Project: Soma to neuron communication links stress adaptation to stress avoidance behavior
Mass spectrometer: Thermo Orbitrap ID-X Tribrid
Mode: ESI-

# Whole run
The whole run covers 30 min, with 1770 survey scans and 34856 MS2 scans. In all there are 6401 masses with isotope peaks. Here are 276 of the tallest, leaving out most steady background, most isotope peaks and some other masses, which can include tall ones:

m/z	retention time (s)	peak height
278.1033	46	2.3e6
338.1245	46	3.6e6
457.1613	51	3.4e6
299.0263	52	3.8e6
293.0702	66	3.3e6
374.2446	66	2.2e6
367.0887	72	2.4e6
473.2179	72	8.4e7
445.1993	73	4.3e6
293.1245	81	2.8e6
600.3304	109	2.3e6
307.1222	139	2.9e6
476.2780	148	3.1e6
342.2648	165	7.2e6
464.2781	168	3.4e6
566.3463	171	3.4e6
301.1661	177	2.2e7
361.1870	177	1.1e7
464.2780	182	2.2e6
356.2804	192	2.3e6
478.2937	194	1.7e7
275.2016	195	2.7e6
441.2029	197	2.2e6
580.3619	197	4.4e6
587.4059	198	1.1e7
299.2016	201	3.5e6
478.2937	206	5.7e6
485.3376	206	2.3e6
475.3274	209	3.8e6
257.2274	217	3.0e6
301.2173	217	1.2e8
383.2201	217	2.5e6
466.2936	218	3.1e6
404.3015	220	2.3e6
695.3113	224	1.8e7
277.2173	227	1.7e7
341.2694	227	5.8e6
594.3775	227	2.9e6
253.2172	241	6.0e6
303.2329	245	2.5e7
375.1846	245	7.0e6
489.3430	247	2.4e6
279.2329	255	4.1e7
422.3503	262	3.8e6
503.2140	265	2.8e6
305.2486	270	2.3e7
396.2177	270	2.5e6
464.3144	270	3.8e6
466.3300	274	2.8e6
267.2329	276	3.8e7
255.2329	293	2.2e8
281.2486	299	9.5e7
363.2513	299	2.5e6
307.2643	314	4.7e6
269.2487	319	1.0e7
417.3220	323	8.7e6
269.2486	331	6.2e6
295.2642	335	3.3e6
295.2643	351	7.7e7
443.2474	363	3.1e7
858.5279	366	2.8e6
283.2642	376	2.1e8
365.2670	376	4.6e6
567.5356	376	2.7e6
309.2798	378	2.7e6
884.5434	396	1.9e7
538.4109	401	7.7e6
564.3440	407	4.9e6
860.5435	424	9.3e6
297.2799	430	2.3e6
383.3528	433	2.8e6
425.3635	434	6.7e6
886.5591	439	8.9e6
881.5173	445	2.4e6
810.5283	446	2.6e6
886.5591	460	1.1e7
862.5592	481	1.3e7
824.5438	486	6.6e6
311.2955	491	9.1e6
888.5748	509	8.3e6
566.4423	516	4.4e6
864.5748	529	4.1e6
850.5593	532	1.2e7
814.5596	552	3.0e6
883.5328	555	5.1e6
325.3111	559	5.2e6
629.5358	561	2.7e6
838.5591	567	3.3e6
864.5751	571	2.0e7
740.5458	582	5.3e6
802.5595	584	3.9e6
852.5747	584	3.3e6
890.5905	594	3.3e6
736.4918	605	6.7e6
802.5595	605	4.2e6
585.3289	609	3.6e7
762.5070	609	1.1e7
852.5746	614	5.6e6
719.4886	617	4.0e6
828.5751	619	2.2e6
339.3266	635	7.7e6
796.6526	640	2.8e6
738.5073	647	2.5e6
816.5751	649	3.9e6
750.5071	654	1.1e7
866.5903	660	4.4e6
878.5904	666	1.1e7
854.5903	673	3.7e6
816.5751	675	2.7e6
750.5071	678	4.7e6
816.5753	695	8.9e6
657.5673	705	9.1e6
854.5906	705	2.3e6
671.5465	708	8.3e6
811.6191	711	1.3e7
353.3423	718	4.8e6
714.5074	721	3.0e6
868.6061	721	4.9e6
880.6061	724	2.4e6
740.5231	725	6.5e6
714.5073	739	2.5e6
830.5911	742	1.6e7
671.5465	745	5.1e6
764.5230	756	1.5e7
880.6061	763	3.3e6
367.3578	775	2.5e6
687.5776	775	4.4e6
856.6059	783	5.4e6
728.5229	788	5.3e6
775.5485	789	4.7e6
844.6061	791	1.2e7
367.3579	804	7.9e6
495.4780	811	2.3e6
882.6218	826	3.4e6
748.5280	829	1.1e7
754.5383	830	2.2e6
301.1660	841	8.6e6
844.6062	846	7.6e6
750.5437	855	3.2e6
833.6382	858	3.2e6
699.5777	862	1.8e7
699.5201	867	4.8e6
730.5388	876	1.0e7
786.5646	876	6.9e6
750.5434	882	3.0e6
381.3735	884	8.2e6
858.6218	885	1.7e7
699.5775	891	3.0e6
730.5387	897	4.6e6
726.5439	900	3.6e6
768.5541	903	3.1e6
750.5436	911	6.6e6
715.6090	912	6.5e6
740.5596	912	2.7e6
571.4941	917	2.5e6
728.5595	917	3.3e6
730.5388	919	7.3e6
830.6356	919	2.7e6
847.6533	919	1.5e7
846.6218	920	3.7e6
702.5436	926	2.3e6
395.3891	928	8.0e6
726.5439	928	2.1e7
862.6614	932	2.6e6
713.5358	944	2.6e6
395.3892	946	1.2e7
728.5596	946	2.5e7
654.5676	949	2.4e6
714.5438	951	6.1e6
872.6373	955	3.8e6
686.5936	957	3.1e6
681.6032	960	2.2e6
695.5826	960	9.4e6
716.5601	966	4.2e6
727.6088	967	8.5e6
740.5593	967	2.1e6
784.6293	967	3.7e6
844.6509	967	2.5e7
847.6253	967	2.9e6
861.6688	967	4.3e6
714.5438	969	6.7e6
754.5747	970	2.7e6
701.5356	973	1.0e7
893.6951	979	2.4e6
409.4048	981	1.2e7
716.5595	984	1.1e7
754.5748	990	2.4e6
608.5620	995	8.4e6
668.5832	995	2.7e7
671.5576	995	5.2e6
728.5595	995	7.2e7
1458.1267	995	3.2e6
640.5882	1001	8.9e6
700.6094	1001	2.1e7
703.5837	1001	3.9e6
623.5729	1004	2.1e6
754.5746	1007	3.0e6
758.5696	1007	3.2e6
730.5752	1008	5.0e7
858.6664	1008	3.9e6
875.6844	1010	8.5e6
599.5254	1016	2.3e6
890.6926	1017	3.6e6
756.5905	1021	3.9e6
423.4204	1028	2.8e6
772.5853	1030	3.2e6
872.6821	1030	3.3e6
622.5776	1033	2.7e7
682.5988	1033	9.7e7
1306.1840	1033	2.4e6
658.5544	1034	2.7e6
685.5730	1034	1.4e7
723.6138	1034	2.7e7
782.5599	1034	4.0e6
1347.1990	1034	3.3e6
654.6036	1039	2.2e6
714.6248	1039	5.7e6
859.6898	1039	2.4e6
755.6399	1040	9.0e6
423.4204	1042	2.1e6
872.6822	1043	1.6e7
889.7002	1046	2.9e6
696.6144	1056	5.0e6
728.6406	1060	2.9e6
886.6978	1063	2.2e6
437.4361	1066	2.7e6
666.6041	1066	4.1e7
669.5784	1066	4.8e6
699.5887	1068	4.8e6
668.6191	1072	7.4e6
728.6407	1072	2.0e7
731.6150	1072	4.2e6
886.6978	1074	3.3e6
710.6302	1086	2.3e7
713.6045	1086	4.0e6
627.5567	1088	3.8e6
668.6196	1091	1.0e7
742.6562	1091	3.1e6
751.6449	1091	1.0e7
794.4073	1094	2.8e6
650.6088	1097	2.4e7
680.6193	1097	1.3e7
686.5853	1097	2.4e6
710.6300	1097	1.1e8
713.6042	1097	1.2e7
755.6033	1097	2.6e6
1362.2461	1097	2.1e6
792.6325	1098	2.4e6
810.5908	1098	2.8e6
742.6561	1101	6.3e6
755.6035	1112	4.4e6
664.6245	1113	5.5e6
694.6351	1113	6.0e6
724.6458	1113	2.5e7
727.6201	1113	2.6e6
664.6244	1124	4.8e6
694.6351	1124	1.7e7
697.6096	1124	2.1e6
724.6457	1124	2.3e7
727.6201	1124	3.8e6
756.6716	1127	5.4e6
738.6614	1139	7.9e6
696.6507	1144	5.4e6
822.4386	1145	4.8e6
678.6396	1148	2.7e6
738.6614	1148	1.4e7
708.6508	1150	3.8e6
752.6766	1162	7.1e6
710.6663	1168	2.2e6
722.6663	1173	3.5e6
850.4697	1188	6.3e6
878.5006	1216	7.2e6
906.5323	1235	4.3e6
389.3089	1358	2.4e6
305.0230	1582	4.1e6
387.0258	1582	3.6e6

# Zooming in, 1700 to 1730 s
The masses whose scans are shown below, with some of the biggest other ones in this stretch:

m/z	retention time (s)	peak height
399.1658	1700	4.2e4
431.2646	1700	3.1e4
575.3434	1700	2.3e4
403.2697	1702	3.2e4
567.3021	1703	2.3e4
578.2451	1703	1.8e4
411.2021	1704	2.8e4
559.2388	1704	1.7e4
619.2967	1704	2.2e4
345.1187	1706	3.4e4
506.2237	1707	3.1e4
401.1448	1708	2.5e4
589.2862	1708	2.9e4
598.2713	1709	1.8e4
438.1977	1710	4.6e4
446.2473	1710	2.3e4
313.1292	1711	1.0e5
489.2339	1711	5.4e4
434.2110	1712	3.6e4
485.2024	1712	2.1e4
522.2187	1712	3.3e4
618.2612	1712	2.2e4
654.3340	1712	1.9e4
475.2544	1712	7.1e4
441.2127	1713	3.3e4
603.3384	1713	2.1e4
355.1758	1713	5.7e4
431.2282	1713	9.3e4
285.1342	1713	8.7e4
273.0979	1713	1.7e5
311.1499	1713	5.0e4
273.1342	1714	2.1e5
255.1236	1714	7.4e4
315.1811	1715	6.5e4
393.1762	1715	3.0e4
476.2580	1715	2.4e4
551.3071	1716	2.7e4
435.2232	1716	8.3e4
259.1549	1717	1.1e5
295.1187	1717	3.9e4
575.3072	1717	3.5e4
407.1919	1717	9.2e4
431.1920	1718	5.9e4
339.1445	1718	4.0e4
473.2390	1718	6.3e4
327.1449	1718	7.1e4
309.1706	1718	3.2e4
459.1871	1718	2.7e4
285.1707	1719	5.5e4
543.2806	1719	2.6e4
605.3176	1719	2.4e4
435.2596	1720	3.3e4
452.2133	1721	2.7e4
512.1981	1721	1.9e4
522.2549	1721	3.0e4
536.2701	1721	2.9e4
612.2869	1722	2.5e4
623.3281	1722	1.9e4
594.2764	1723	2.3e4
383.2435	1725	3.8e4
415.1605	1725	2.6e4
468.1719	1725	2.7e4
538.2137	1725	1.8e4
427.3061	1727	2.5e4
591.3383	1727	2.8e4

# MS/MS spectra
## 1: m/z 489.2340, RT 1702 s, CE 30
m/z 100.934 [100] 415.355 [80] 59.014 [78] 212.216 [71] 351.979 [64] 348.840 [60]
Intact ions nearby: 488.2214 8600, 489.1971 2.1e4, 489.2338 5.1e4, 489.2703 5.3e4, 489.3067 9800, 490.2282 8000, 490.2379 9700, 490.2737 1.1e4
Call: Tentative composition C23H37O11-. This ion alone may not settle the call. Some main peaks are unassigned, so the spectrum may be mixed. The spectrum may be mixed.

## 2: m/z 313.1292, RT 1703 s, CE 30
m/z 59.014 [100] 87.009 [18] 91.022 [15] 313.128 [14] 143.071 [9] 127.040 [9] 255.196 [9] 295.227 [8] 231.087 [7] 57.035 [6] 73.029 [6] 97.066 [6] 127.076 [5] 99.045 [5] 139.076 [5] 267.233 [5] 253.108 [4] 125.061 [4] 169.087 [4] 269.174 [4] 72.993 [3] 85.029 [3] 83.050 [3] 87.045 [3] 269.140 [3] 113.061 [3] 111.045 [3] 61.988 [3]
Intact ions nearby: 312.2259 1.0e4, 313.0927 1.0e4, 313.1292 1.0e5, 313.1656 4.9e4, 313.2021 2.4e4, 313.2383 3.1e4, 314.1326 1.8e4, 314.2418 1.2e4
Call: Tentative composition C15H21O7-. A better scan would help confirm this. The spectrum may be mixed.
Assigned peaks: m/z 57.035 C3H5O-; m/z 59.014 C2H3O2-; m/z 73.029 C3H5O2-; m/z 87.009 C3H3O3-; m/z 97.066 C6H9O-; m/z 99.045 C5H7O2-; m/z 125.061 C7H9O2-; m/z 127.040 C6H7O3-; m/z 127.076 C7H11O2-; m/z 139.076 C8H11O2-; m/z 143.071 C7H11O3-; m/z 231.087 C10H15O6- (loss of C5H6O); m/z 253.108 C13H17O5- (loss of C2H4O2); m/z 313.128 precursor

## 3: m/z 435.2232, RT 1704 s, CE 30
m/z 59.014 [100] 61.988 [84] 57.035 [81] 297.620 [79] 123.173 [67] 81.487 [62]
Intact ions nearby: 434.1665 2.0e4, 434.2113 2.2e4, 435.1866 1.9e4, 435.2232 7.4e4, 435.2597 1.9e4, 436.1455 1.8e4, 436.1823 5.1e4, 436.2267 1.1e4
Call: Tentative composition C20H35O10-. A better scan would help confirm this. Some main peaks are unassigned, so the spectrum may be mixed.

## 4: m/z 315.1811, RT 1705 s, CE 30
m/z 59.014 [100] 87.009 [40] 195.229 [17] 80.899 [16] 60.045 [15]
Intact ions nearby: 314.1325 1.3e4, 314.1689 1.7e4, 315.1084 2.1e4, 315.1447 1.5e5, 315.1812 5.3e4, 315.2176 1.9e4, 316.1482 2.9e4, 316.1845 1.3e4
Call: The ion is C16H27O6-.
Assigned peaks: m/z 59.014 C2H3O2-; m/z 87.009 C3H3O3-

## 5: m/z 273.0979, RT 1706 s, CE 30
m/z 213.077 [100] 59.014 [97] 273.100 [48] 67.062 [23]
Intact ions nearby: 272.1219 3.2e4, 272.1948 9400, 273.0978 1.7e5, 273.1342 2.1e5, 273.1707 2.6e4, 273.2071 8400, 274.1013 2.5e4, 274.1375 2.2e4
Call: The ion is C12H17O7-.
Assigned peaks: m/z 59.014 C2H3O2-; m/z 213.077 C10H13O5- (loss of C2H4O2); m/z 273.100 precursor

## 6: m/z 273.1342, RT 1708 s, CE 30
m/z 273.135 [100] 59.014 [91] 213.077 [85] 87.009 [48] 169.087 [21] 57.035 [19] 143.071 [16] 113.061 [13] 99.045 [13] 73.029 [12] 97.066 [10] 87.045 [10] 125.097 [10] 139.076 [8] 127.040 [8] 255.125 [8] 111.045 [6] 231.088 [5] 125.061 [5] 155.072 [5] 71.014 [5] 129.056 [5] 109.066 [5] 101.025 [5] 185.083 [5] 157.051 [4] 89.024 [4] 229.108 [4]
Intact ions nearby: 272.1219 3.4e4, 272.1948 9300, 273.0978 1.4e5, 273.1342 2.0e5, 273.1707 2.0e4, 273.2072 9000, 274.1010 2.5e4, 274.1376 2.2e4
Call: The ion is C13H21O6-.
Assigned peaks: m/z 57.035 C3H5O-; m/z 59.014 C2H3O2-; m/z 71.014 C3H3O2-; m/z 73.029 C3H5O2-; m/z 87.009 C3H3O3-; m/z 87.045 C4H7O2-; m/z 89.024 C3H5O3-; m/z 97.066 C6H9O-; m/z 99.045 C5H7O2-; m/z 101.025 C4H5O3-; m/z 109.066 C7H9O-; m/z 111.045 C6H7O2-; m/z 113.061 C6H9O2-; m/z 125.061 C7H9O2-; m/z 125.097 C8H13O-; m/z 127.040 C6H7O3-; m/z 129.056 C6H9O3-; m/z 139.076 C8H11O2-; m/z 143.071 C7H11O3-; m/z 155.072 C8H11O3-; m/z 157.051 C7H9O4-; m/z 169.087 C9H13O3-; m/z 213.077 C10H13O5- (loss of C3H8O); m/z 229.108 C11H17O5- (loss of C2H4O); m/z 231.088 C10H15O6- (loss of C3H6); m/z 255.125 C13H19O5- (loss of H2O); m/z 273.135 precursor

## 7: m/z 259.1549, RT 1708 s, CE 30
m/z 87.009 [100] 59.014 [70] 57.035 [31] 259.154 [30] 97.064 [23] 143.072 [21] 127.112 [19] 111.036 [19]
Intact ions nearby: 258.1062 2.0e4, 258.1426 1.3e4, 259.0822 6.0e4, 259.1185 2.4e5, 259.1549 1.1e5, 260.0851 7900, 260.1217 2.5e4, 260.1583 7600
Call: The ion is C13H23O5-.
Assigned peaks: m/z 57.035 C3H5O-; m/z 59.014 C2H3O2-; m/z 87.009 C3H3O3-; m/z 143.072 C7H11O3-; m/z 259.154 precursor

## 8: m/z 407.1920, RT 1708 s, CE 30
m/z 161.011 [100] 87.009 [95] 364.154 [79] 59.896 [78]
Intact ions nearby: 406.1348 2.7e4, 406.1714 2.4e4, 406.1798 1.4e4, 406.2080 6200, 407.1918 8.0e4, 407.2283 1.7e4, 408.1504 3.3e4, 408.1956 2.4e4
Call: Tentative composition C18H31O10-. Some main peaks are unassigned, so the spectrum may be mixed.

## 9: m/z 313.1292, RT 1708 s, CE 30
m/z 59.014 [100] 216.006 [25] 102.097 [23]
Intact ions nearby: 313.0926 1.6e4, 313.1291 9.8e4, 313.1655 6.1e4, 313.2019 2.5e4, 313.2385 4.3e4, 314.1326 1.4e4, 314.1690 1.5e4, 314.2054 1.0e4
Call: Tentative composition C15H21O7-. The spectrum may be mixed.
Assigned peaks: m/z 59.014 C2H3O2-

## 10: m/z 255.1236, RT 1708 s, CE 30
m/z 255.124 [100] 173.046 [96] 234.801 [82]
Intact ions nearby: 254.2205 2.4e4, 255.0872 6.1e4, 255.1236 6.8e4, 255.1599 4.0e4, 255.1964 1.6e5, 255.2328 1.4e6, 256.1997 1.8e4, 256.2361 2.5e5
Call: Tentative composition C13H19O5-. A better scan would help confirm this. The spectrum may be mixed.
Assigned peaks: m/z 173.046 C7H9O5- (loss of C6H10); m/z 255.124 precursor

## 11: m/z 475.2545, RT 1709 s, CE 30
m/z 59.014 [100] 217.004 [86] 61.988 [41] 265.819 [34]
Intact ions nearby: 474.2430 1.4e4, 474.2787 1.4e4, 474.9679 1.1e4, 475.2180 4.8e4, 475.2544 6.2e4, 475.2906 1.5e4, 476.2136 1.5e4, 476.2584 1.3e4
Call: The ion is C23H39O10-. This ion alone may not settle the call. Some main peaks are unassigned, so the spectrum may be mixed. The spectrum may be mixed.

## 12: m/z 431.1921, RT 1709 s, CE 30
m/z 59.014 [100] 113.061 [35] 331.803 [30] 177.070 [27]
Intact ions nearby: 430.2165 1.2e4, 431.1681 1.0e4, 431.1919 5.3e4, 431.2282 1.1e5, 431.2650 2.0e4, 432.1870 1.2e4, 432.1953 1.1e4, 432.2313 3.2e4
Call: Tentative composition C20H31O10-. The spectrum may be mixed.
Assigned peaks: m/z 59.014 C2H3O2-; m/z 113.061 C6H9O2-

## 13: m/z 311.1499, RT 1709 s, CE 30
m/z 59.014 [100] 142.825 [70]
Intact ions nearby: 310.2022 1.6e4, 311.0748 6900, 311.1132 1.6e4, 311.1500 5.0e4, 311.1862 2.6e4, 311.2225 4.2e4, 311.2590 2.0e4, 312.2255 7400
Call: The ion is C16H23O6-. This ion alone may not settle the call.
Assigned peaks: m/z 59.014 C2H3O2-

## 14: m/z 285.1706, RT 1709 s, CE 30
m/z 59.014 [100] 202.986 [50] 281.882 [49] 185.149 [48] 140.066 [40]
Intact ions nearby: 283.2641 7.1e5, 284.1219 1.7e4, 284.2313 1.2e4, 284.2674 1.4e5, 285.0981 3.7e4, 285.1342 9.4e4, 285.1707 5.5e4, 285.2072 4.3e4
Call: Tentative composition C15H25O5-. The spectrum may be mixed.

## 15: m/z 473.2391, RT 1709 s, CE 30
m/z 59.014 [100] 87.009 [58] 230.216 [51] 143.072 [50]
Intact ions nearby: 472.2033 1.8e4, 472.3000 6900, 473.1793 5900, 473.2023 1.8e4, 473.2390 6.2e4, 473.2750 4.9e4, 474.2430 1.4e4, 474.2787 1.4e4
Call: Tentative composition C23H37O10-. A better scan would help confirm this. The spectrum may be mixed.
Assigned peaks: m/z 59.014 C2H3O2-; m/z 87.009 C3H3O3-; m/z 143.072 C7H11O3-

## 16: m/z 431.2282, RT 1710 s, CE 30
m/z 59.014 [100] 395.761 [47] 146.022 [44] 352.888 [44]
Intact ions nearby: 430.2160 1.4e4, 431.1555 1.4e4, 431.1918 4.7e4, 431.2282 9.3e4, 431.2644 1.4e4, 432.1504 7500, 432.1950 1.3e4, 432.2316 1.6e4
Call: The ion is C21H35O9-. A better scan would help confirm this.
Assigned peaks: m/z 59.014 C2H3O2-

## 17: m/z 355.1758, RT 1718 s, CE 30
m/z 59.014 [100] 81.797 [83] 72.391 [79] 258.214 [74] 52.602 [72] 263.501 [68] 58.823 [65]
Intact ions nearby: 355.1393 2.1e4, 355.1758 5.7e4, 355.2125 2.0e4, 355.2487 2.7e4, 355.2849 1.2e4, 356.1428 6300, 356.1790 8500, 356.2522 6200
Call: The ion is C18H27O7-. This ion alone may not settle the call. Some main peaks are unassigned, so the spectrum may be mixed. The spectrum may be mixed.

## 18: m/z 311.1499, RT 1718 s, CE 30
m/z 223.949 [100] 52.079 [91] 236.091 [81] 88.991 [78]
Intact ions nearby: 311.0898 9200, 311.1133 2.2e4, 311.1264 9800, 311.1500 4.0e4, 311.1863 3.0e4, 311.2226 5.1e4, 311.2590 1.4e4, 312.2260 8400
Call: Tentative composition C16H23O6-. This ion alone may not settle the call. Some main peaks are unassigned, so the spectrum may be mixed. The spectrum may be mixed.

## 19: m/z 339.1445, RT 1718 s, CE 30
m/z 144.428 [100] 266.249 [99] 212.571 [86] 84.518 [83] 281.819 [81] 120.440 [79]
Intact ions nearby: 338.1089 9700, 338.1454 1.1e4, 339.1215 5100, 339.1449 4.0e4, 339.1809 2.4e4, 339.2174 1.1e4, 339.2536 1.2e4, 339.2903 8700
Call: Tentative composition C17H23O7-. This ion alone may not settle the call. Some main peaks are unassigned, so the spectrum may be mixed. The spectrum may be mixed.

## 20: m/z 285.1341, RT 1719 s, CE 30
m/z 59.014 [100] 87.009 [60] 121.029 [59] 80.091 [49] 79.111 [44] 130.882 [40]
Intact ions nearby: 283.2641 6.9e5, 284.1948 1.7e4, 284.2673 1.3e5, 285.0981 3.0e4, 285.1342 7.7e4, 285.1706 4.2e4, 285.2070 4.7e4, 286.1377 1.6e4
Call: Tentative composition C14H21O6-. The spectrum may be mixed.
Assigned peaks: m/z 59.014 C2H3O2-; m/z 87.009 C3H3O3-; m/z 121.029 C7H5O2-

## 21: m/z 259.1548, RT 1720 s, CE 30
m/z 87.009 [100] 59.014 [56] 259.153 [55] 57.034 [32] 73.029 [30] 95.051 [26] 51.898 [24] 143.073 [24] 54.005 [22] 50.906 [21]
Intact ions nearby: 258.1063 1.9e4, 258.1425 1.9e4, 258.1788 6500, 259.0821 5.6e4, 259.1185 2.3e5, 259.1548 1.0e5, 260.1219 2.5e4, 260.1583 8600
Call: Ranked ion formulas (unconfirmed): C13H23O5-, score 0.79. Under C13H23O5-: fragments: 95.051 C6H7O-, 87.009 C3H3O3-, 73.029 C3H5O2-, 59.014 C2H3O2-, 57.034 C3H5O-. The spectrum may be mixed.

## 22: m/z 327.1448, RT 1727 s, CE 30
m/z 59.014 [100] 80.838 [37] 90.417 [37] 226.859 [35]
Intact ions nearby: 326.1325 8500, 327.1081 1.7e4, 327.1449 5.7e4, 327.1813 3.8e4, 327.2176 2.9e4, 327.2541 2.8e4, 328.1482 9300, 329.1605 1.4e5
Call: Tentative composition C16H23O7-. A better scan would help confirm this. The spectrum may be mixed.

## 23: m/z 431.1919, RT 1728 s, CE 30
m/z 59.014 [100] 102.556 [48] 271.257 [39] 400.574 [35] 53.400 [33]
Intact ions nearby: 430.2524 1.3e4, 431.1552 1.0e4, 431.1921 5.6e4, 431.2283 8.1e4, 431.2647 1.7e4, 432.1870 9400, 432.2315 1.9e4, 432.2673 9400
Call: The ion is C20H31O10-. A better scan would help confirm this. Some main peaks are unassigned, so the spectrum may be mixed. The spectrum may be mixed.

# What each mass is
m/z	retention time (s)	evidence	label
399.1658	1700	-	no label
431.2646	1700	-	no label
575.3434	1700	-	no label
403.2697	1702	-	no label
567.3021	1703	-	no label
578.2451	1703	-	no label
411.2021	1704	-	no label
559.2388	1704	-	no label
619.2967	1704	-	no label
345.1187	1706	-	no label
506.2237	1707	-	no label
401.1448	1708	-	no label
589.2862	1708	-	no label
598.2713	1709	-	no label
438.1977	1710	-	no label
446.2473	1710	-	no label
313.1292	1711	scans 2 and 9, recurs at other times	tentatively C15H21O7- (the spectrum may be mixed) (perhaps background, or a peak's tail)
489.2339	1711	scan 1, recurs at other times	tentatively C23H37O11- (the spectrum may be mixed) (perhaps background, or a peak's tail)
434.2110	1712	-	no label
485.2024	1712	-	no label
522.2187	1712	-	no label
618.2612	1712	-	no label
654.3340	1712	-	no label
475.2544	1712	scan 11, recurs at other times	probably C23H39O10- (the spectrum may be mixed) (perhaps background, or a peak's tail)
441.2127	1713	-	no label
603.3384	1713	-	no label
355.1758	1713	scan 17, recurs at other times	probably C18H27O7- (the spectrum may be mixed) (perhaps background, or a peak's tail)
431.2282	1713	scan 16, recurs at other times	probably C21H35O9- (perhaps background, or a peak's tail)
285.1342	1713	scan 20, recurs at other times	tentatively C14H21O6- (the spectrum may be mixed) (perhaps background, or a peak's tail)
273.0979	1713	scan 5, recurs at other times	C12H17O7- (perhaps background, or a peak's tail)
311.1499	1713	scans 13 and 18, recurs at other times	probably C16H23O6- (perhaps background, or a peak's tail)
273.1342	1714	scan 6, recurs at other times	C13H21O6- (perhaps background, or a peak's tail)
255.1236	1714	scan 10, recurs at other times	tentatively C13H19O5- (the spectrum may be mixed) (perhaps background, or a peak's tail)
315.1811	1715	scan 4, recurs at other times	C16H27O6- (perhaps background, or a peak's tail)
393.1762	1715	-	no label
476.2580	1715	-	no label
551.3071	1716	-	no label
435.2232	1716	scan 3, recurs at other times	tentatively C20H35O10- (the spectrum may be mixed) (perhaps background, or a peak's tail)
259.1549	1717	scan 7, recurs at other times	C13H23O5- (perhaps background, or a peak's tail)
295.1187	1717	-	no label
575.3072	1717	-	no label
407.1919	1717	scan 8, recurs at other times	tentatively C18H31O10- (the spectrum may be mixed) (perhaps background, or a peak's tail)
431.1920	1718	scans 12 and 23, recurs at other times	tentatively C20H31O10- (the spectrum may be mixed) (perhaps background, or a peak's tail)
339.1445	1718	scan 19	tentatively C17H23O7- (the spectrum may be mixed)
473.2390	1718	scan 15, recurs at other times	tentatively C23H37O10- (the spectrum may be mixed) (perhaps background, or a peak's tail)
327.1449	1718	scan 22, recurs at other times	tentatively C16H23O7- (the spectrum may be mixed) (perhaps background, or a peak's tail)
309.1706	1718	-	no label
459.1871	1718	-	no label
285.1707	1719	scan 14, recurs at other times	tentatively C15H25O5- (the spectrum may be mixed) (perhaps background, or a peak's tail)
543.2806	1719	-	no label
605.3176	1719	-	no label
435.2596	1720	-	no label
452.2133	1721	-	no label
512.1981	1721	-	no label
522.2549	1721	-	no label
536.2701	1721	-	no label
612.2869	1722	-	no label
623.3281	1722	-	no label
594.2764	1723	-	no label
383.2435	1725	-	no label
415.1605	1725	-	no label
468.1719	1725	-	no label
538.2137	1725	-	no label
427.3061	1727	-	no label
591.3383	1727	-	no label